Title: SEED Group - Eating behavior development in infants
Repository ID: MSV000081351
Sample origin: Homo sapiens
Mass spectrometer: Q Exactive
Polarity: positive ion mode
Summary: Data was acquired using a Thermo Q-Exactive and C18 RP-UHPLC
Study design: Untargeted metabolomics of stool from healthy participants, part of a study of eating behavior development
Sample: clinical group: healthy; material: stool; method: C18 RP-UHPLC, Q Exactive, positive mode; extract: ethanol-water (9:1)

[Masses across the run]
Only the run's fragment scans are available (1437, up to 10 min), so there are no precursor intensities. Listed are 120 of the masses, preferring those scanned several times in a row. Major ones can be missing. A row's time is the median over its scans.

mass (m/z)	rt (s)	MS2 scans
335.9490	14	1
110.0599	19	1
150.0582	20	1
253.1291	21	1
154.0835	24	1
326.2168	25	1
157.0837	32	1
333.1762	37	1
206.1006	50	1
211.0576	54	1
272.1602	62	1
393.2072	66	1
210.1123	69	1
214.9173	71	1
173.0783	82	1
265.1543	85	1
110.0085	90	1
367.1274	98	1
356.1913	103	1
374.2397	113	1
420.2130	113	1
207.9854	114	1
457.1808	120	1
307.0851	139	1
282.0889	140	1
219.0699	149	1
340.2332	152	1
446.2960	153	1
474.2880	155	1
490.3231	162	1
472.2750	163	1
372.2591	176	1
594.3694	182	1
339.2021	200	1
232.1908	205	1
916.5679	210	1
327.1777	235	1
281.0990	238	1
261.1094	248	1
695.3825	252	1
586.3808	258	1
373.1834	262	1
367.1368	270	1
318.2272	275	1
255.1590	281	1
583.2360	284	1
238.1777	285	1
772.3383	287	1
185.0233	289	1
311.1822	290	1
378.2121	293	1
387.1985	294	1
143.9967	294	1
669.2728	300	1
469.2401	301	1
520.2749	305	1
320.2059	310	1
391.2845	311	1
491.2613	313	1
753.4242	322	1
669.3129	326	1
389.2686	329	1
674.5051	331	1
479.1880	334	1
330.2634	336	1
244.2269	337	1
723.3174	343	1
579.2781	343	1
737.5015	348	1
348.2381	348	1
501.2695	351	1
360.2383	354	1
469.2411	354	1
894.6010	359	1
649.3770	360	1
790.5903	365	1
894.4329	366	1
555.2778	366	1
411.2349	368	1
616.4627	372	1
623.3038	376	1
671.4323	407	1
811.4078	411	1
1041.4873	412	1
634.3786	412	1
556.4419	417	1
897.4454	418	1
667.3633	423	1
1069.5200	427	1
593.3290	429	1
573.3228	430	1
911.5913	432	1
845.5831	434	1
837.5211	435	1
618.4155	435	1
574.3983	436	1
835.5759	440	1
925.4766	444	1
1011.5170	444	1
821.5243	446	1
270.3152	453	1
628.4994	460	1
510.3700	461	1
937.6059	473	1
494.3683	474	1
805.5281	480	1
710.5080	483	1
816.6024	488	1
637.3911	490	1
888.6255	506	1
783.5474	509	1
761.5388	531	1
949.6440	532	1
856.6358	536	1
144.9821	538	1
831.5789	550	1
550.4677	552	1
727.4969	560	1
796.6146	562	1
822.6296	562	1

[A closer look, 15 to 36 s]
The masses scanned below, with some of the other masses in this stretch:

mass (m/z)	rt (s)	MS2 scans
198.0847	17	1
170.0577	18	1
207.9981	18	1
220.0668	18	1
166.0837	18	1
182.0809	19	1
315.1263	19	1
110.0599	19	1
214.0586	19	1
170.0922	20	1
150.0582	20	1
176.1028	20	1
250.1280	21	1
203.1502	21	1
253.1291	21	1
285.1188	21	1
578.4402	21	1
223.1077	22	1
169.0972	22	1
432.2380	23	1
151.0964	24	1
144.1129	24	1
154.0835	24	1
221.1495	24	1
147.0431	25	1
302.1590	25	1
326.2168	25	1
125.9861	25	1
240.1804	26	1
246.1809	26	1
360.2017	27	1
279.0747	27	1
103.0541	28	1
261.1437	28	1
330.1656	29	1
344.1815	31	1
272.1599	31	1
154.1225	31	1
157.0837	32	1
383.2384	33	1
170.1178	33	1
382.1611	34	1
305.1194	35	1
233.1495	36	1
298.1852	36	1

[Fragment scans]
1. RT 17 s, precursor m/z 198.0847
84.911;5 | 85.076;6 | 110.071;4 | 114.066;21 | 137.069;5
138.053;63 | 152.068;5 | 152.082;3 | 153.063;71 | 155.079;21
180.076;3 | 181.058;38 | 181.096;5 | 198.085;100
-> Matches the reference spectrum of Citrulline. Formula C6H13N3O3, ion [M+Na]+, structure N=C(O)NCCCC(N)C(=O)O. Compound class: Carboxylic acids and derivatives.
Assigned peaks:
- 137.069 C5H10N2NaO+ (loss of CH3NO2)
- 138.053 C5H9NNaO2+ (loss of CH4N2O)
- 153.063 C5H10N2NaO2+ (loss of CH3NO)
- 155.079 C5H12N2NaO2+ (loss of HNCO)
- 181.058 C6H10N2NaO3+ (loss of NH3)
- 198.085 C6H13N3NaO3+ precursor

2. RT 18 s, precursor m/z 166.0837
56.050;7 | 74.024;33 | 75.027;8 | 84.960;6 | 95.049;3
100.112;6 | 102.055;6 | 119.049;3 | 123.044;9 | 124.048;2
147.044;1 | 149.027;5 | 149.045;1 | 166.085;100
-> Likely formula C7H13NO2 ([M+Na]+, ion C7H13NNaO2+). This ion alone may not settle the call. Estimated probability 0.90.
Assigned peaks:
- 56.050 C3H6N+
- 74.024 C2H4NO2+ (loss of C5H9Na)
- 95.049 C6H7O+
- 102.055 C4H8NO2+ (loss of C3H5Na)
- 166.085 C7H13NNaO2+ precursor

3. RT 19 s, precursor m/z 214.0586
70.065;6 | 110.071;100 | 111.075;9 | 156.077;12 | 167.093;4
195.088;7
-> Comes out with scan 1, and the two masses fit one molecule, C6H13N3O3, as [M+Na]+ there and [M+K]+ here. Going by this scan only: The ion is C9H9N3NaO2+. This ion alone may not settle the call. Estimated probability 0.93.
Assigned peaks:
- 110.071 C5H8N3+

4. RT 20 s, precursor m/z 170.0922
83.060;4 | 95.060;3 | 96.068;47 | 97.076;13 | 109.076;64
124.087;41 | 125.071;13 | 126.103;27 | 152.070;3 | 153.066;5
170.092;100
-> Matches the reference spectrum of 3-methylhistidine. Formula C7H11N3O2, ion [M+H]+, structure c1ncc(CC(N)C(=O)O)n1C. The spectrum does not separate it from 1-Methyl-L-histidine (Cn1cnc(CC(N)C(=O)O)c1). Belongs to Organic acids and derivatives > Carboxylic acids and derivatives.
Assigned peaks:
- 83.060 C4H7N2+ (loss of C3H5NO2)
- 95.060 C5H7N2+ (loss of C2H5NO2)
- 97.076 C5H9N2+ (loss of C2H3NO2)
- 109.076 C6H9N2+ (loss of CH3NO2)
- 124.087 C6H10N3+ (loss of CH2O2)
- 125.071 C6H9N2O+ (loss of CH3NO)
- 126.103 C6H12N3+ (loss of CO2)
- 153.066 C7H9N2O2+ (loss of NH3)
- 170.092 C7H12N3O2+ precursor

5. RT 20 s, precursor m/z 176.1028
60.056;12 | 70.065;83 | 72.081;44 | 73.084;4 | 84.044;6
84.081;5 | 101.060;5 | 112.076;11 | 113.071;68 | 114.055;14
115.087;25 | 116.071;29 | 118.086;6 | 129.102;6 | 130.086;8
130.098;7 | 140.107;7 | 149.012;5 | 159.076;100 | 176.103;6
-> Comes out with scan 1, and together they fit one molecule, C6H13N3O3, as [M+Na]+ there and [M+H]+ here. Formula C6H13N3O3, ion [M+H]+. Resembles Citrulline (N=C(O)NCCCC(N)C(=O)O) but not peak for peak; possibly an isomer. Belongs to Carboxylic acids and derivatives.
Assigned peaks:
- 70.065 C4H8N+
- 113.071 C5H9N2O+ (loss of CH5NO2)
- 114.055 C5H8NO2+ (loss of CH6N2O)
- 115.087 C5H11N2O+ (loss of CH3NO2)
- 116.071 C5H10NO2+ (loss of CH4N2O)
- 130.098 C5H12N3O+ (loss of CH2O2)
- 159.076 C6H11N2O3+ (loss of NH3)
- 176.103 C6H14N3O3+ precursor

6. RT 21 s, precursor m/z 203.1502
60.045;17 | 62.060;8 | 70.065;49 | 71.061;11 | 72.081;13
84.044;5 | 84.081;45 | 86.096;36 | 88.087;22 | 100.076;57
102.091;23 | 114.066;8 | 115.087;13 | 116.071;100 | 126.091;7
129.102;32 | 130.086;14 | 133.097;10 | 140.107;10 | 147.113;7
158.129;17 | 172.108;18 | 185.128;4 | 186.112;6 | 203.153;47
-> Likely formula C8H18N4O2 ([M+H]+, ion C8H19N4O2+). Estimated probability 0.92. Likely class: Carboxylic acids and derivatives.
Possible structures for C8H18N4O2 [M+H]+ (probability):
- Symmetric dimethylarginine, CN=C(NC)NCCCC(N)C(=O)O: 0.20
- other: 0.80
Assigned peaks:
- 60.045 C2H6NO+
- 62.060 C2H8NO+
- 70.065 C4H8N+
- 71.061 C3H7N2+
- 72.081 C4H10N+
- 84.044 C4H6NO+
- 84.081 C5H10N+
- 86.096 C5H12N+
- 88.087 C3H10N3+
- 100.076 C5H10NO+
- 102.091 C5H12NO+
- 114.066 C4H8N3O+ (loss of C4H11NO)
- 115.087 C5H11N2O+ (loss of C3H8N2O)
- 116.071 C5H10NO2+ (loss of C3H9N3)
- 126.091 C7H12NO+ (loss of CH7N3O)
- 129.102 C6H13N2O+ (loss of C2H6N2O)
- 130.086 C6H12NO2+ (loss of C2H7N3)
- 147.113 C6H15N2O2+ (loss of C2H4N2)
- 158.129 C7H16N3O+ (loss of CH3NO)
- 172.108 C7H14N3O2+ (loss of CH5N)

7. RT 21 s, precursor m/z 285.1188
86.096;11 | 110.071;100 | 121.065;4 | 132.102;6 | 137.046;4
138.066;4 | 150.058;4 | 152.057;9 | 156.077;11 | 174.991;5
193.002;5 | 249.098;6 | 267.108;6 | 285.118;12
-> Formula C11H16N4O5 ([M+H]+), rings plus double bonds: 6. No structure assigned.
Assigned peaks:
- 86.096 C5H12N+
- 110.071 C5H8N3+
- 121.065 C8H9O+
- 132.102 C6H14NO2+
- 137.046 C5H5N4O+
- 138.066 C6H8N3O+
- 156.077 C6H10N3O2+
- 249.098 C11H13N4O3+ (loss of 2 H2O)
- 267.108 C11H15N4O4+ (loss of H2O)
- 285.118 C11H17N4O5+ precursor

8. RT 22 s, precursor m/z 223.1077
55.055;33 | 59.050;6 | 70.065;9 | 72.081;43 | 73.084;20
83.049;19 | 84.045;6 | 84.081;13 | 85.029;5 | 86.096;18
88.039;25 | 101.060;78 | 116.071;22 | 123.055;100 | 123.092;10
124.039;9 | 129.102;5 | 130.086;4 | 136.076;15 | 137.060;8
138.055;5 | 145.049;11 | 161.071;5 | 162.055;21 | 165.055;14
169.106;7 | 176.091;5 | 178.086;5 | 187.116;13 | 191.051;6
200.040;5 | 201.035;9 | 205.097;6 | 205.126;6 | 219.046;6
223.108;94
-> Likely formula C11H14N2O3 ([M+H]+, ion C11H15N2O3+). Estimated probability 0.80.
Assigned peaks:
- 55.055 C4H7+
- 59.050 C3H7O+
- 70.065 C4H8N+
- 72.081 C4H10N+
- 83.049 C5H7O+
- 84.045 C4H6NO+
- 84.081 C5H10N+
- 85.029 C4H5O2+
- 86.096 C5H12N+
- 88.039 C3H6NO2+
- 101.060 C5H9O2+
- 116.071 C5H10NO2+
- 123.055 C6H7N2O+
- 123.092 C7H11N2+
- 124.039 C6H6NO2+ (loss of C5H9NO)
- 130.086 C6H12NO2+ (loss of C5H3NO)
- 136.076 C8H10NO+ (loss of C3H5NO2)
- 137.060 C8H9O2+ (loss of C3H6N2O)
- 138.055 C7H8NO2+ (loss of C4H7NO)
- 161.071 C9H9N2O+ (loss of C2H6O2)
- 162.055 C9H8NO2+ (loss of C2H7NO)
- 165.055 C9H9O3+ (loss of C2H6N2)
- 178.086 C10H12NO2+ (loss of CH3NO)
- 205.097 C11H13N2O2+ (loss of H2O)
- 223.108 C11H15N2O3+ precursor

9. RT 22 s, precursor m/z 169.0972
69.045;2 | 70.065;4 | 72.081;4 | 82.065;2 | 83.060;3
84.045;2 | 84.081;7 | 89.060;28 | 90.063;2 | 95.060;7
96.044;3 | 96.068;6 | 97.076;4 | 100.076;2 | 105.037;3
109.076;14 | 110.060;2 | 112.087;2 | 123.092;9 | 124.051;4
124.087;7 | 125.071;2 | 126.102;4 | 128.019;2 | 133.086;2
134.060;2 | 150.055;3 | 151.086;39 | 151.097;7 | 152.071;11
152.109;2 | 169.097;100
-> The ion is C8H13N2O2+. Estimated probability 0.99.
Assigned peaks:
- 69.045 C3H5N2+
- 70.065 C4H8N+ (loss of C4H5NO2)
- 72.081 C4H10N+ (loss of C4H3NO2)
- 82.065 C5H8N+ (loss of C3H5NO2)
- 83.060 C4H7N2+ (loss of C4H6O2)
- 84.045 C4H6NO+ (loss of C4H7NO)
- 84.081 C5H10N+ (loss of C3H3NO2)
- 95.060 C5H7N2+ (loss of C3H6O2)
- 96.044 C5H6NO+ (loss of C3H7NO)
- 97.076 C5H9N2+ (loss of C3H4O2)
- 100.076 C5H10NO+ (loss of C3H3NO)
- 109.076 C6H9N2+ (loss of C2H4O2)
- 110.060 C6H8NO+ (loss of C2H5NO)
- 123.092 C7H11N2+ (loss of CH2O2)
- 125.071 C6H9N2O+ (loss of C2H4O)
- 134.060 C8H8NO+ (loss of H2O + NH3)
- 151.086 C8H11N2O+ (loss of H2O)
- 152.071 C8H10NO2+ (loss of NH3)
- 169.097 C8H13N2O2+ precursor

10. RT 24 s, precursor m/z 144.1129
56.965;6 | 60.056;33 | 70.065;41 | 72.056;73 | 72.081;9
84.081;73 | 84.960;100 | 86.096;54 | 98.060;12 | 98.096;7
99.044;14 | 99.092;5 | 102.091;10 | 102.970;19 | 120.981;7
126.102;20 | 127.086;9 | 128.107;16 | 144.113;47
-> Likely formula C6H13N3O ([M+H]+, ion C6H14N3O+). Estimated probability 0.83.
Possible structures for C6H13N3O [M+H]+ (probability):
- 2-(2-hydroxy-2-methylcyclobutyl)guanidine, CC1(O)CCC1N=C(N)N: 0.06
- CC1(C)OC1CNC(=N)N (in silico): 0.04
- 2-(2-methyl-3-oxobutyl)guanidine, CC(=O)C(C)CN=C(N)N: 0.03
- other: 0.87
Assigned peaks:
- 70.065 C4H8N+ (loss of C2H6N2O)
- 72.081 C4H10N+ (loss of C2H4N2O)
- 84.081 C5H10N+ (loss of CH4N2O)
- 86.096 C5H12N+ (loss of CH2N2O)
- 98.060 C5H8NO+ (loss of CH6N2)
- 99.092 C5H11N2+ (loss of CH3NO)
- 102.091 C5H12NO+ (loss of CH2N2)
- 126.102 C6H12N3+ (loss of H2O)
- 127.086 C6H11N2O+ (loss of NH3)
- 144.113 C6H14N3O+ precursor

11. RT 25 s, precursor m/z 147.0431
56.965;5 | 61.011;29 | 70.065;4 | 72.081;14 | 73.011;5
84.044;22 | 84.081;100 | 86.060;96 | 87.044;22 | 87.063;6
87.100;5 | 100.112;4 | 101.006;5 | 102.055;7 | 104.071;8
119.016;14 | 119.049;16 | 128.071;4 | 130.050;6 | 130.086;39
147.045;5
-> Mass differences fit CO to 119.049. By mass alone: 86.060 C4H8NO+, 84.081 C5H10N+, 84.044 C4H6NO+, 72.081 C4H10N+. Often a marker: 84.081 (lysine or pipecolate immonium), 84.044 (glutamate or glutamine fragment); isomers are possible. No confident formula. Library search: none.

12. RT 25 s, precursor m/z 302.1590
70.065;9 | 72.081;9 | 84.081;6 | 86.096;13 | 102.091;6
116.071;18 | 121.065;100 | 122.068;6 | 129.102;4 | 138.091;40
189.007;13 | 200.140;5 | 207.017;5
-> Ion formula probably C14H24NO6+. Estimated probability 0.59.
Assigned peaks:
- 70.065 C4H8N+
- 72.081 C4H10N+
- 84.081 C5H10N+
- 86.096 C5H12N+
- 102.091 C5H12NO+
- 116.071 C5H10NO2+
- 121.065 C8H9O+
- 138.091 C8H12NO+

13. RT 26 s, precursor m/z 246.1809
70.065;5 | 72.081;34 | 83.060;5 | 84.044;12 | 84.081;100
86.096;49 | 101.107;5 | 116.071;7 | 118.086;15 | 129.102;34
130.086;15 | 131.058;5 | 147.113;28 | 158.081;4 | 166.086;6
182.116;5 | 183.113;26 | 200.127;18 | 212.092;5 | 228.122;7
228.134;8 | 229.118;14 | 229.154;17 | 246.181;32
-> Level 3: C11H23N3O3 | [M+H]+ | Lysylvaline or isomer | CC(C)C(NC(=O)C(N)CCCCN)C(=O)O. (Organic acids and derivatives > Carboxylic acids and derivatives).
Assigned peaks:
- 70.065 C4H8N+
- 72.081 C4H10N+
- 84.044 C4H6NO+
- 84.081 C5H10N+
- 86.096 C5H12N+
- 101.107 C5H13N2+
- 116.071 C5H10NO2+
- 129.102 C6H13N2O+
- 130.086 C6H12NO2+
- 147.113 C6H15N2O2+ (loss of C5H9NO)
- 229.154 C11H21N2O3+ (loss of NH3)
- 246.181 C11H24N3O3+ precursor

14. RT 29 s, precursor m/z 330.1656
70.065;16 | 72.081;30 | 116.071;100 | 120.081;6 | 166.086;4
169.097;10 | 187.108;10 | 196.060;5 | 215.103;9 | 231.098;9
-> Likely Val-Asp-Pro, CC(C)C(N)C(=O)NC(CC(=O)O)C(=O)N1CCCC1C(=O)O or a close isomer (C14H23N3O6, [M+H]+). Estimated probability 0.77. Likely class: Carboxylic acids and derivatives.
Assigned peaks:
- 70.065 C4H8N+
- 72.081 C4H10N+
- 116.071 C5H10NO2+
- 120.081 C8H10N+
- 166.086 C9H12NO2+
- 169.097 C8H13N2O2+
- 187.108 C8H15N2O3+
- 196.060 C9H10NO4+
- 215.103 C9H15N2O4+
- 231.098 C9H15N2O5+ (loss of C5H9NO)

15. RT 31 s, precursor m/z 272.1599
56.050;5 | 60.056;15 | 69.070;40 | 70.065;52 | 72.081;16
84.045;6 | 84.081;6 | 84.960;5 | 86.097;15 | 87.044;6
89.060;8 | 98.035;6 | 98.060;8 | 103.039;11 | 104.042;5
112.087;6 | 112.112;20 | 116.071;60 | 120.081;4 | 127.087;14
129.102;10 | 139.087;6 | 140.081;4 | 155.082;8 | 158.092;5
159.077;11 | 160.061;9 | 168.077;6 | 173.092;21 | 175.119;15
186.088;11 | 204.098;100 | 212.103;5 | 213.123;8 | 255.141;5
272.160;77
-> Ion formula probably C12H22N3O4+. Estimated probability 0.59. Likely class: Carboxylic acids and derivatives.
Assigned peaks:
- 56.050 C3H6N+
- 69.070 C5H9+
- 70.065 C4H8N+
- 72.081 C4H10N+
- 84.045 C4H6NO+
- 84.081 C5H10N+
- 86.097 C5H12N+
- 87.044 C4H7O2+
- 89.060 C4H9O2+
- 98.035 C3H4N3O+
- 98.060 C5H8NO+
- 103.039 C4H7O3+
- 112.087 C5H10N3+
- 112.112 C7H14N+
- 116.071 C5H10NO2+
- 120.081 C8H10N+
- 127.087 C6H11N2O+
- 129.102 C6H13N2O+
- 139.087 C7H11N2O+
- 140.081 C6H10N3O+
- 155.082 C7H11N2O2+
- 158.092 C6H12N3O2+
- 159.077 C6H11N2O3+
- 160.061 C6H10NO4+
- 168.077 C7H10N3O2+
- 173.092 C7H13N2O3+ (loss of C5H9NO)
- 186.088 C7H12N3O3+ (loss of C5H10O)
- 204.098 C7H14N3O4+ (loss of C5H8)
- 212.103 C9H14N3O3+ (loss of C3H8O)
- 213.123 C10H17N2O3+ (loss of C2H5NO)
- 272.160 C12H22N3O4+ precursor

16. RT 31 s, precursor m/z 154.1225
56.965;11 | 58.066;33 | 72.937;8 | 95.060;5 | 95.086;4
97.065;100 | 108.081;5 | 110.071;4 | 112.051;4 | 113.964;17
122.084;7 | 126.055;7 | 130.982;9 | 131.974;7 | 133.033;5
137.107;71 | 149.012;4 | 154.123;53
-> The ion is C9H16NO+. Estimated probability 0.96.
Assigned peaks:
- 58.066 C3H8N+ (loss of C6H8O)
- 95.086 C7H11+ (loss of C2H5NO)
- 97.065 C6H9O+ (loss of C3H7N)
- 108.081 C7H10N+ (loss of C2H6O)
- 154.123 C9H16NO+ precursor

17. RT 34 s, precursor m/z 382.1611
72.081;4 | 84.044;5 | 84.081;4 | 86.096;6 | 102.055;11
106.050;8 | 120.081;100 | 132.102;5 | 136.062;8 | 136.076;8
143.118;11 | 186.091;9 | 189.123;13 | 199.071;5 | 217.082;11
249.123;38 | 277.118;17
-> Likely formula C17H23N3O7 ([M+H]+, ion C17H24N3O7+). Estimated probability 0.94.
Possible structures for C17H23N3O7 [M+H]+ (probability):
- Phe-Glu-Ser, NC(Cc1ccccc1)C(=O)NC(CCC(=O)O)C(=O)NC(CO)C(=O)O: 0.24
- Glu-Phe-Ser, NC(CCC(=O)O)C(=O)NC(Cc1ccccc1)C(=O)NC(CO)C(=O)O: 0.10
- other: 0.66
Assigned peaks:
- 72.081 C4H10N+
- 84.044 C4H6NO+
- 84.081 C5H10N+
- 86.096 C5H12N+
- 102.055 C4H8NO2+
- 106.050 C3H8NO3+
- 120.081 C8H10N+
- 132.102 C6H14NO2+
- 136.076 C8H10NO+
- 143.118 C7H15N2O+
- 186.091 C12H12NO+
- 189.123 C8H17N2O3+
- 199.071 C8H11N2O4+
- 217.082 C8H13N2O5+
- 249.123 C13H17N2O3+
- 277.118 C14H17N2O4+

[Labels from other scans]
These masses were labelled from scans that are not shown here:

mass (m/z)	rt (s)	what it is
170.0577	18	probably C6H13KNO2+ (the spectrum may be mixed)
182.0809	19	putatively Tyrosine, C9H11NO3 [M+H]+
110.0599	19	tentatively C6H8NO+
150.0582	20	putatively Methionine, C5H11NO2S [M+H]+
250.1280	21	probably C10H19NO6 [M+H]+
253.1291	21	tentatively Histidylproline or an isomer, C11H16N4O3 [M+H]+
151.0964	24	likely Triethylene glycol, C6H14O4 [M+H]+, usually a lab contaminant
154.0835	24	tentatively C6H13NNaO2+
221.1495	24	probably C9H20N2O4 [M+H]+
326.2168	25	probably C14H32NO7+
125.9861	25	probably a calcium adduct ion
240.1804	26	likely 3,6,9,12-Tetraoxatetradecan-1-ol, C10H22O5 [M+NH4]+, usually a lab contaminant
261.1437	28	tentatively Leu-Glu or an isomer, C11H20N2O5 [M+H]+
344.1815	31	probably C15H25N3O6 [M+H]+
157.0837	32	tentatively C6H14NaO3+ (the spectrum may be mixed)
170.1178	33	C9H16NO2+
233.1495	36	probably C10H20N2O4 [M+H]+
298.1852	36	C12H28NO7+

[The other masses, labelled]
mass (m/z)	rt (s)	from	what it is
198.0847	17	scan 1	putatively Citrulline, C6H13N3O3 [M+Na]+
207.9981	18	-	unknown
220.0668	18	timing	probably [M+2Na-H]+ of the molecule that gives 198.0847 (putatively Citrulline)
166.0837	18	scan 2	probably C7H13NO2 [M+Na]+
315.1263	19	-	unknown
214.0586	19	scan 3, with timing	probably C9H9N3NaO2+, though it may just be [M+K]+ of the molecule that gives 198.0847 (putatively Citrulline)
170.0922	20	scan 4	putatively 3-methylhistidine or an isomer, C7H11N3O2 [M+H]+
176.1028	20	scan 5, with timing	probably [M+H]+ of the molecule that gives 198.0847 (putatively Citrulline)
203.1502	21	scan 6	probably C8H18N4O2 [M+H]+
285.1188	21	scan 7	probably C11H16N4O5 [M+H]+
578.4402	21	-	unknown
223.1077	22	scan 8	probably C11H14N2O3 [M+H]+
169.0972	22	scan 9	C8H13N2O2+
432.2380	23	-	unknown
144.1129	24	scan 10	probably C6H13N3O [M+H]+
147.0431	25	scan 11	unknown
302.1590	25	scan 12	tentatively C14H24NO6+
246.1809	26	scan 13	tentatively Lysylvaline or an isomer, C11H23N3O3 [M+H]+
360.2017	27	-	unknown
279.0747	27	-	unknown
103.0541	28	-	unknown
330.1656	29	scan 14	likely Val-Asp-Pro or an isomer, C14H23N3O6 [M+H]+
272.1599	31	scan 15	tentatively C12H22N3O4+
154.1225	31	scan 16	C9H16NO+
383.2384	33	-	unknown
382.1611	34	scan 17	probably C17H23N3O7 [M+H]+
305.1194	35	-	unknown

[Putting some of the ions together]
- At 17 s, 3 masses probably come from one molecule, putatively Citrulline (C6H13N3O3): 198.0847 [M+Na]+, 176.1028 [M+H]+ and 220.0668 [M+2Na-H]+.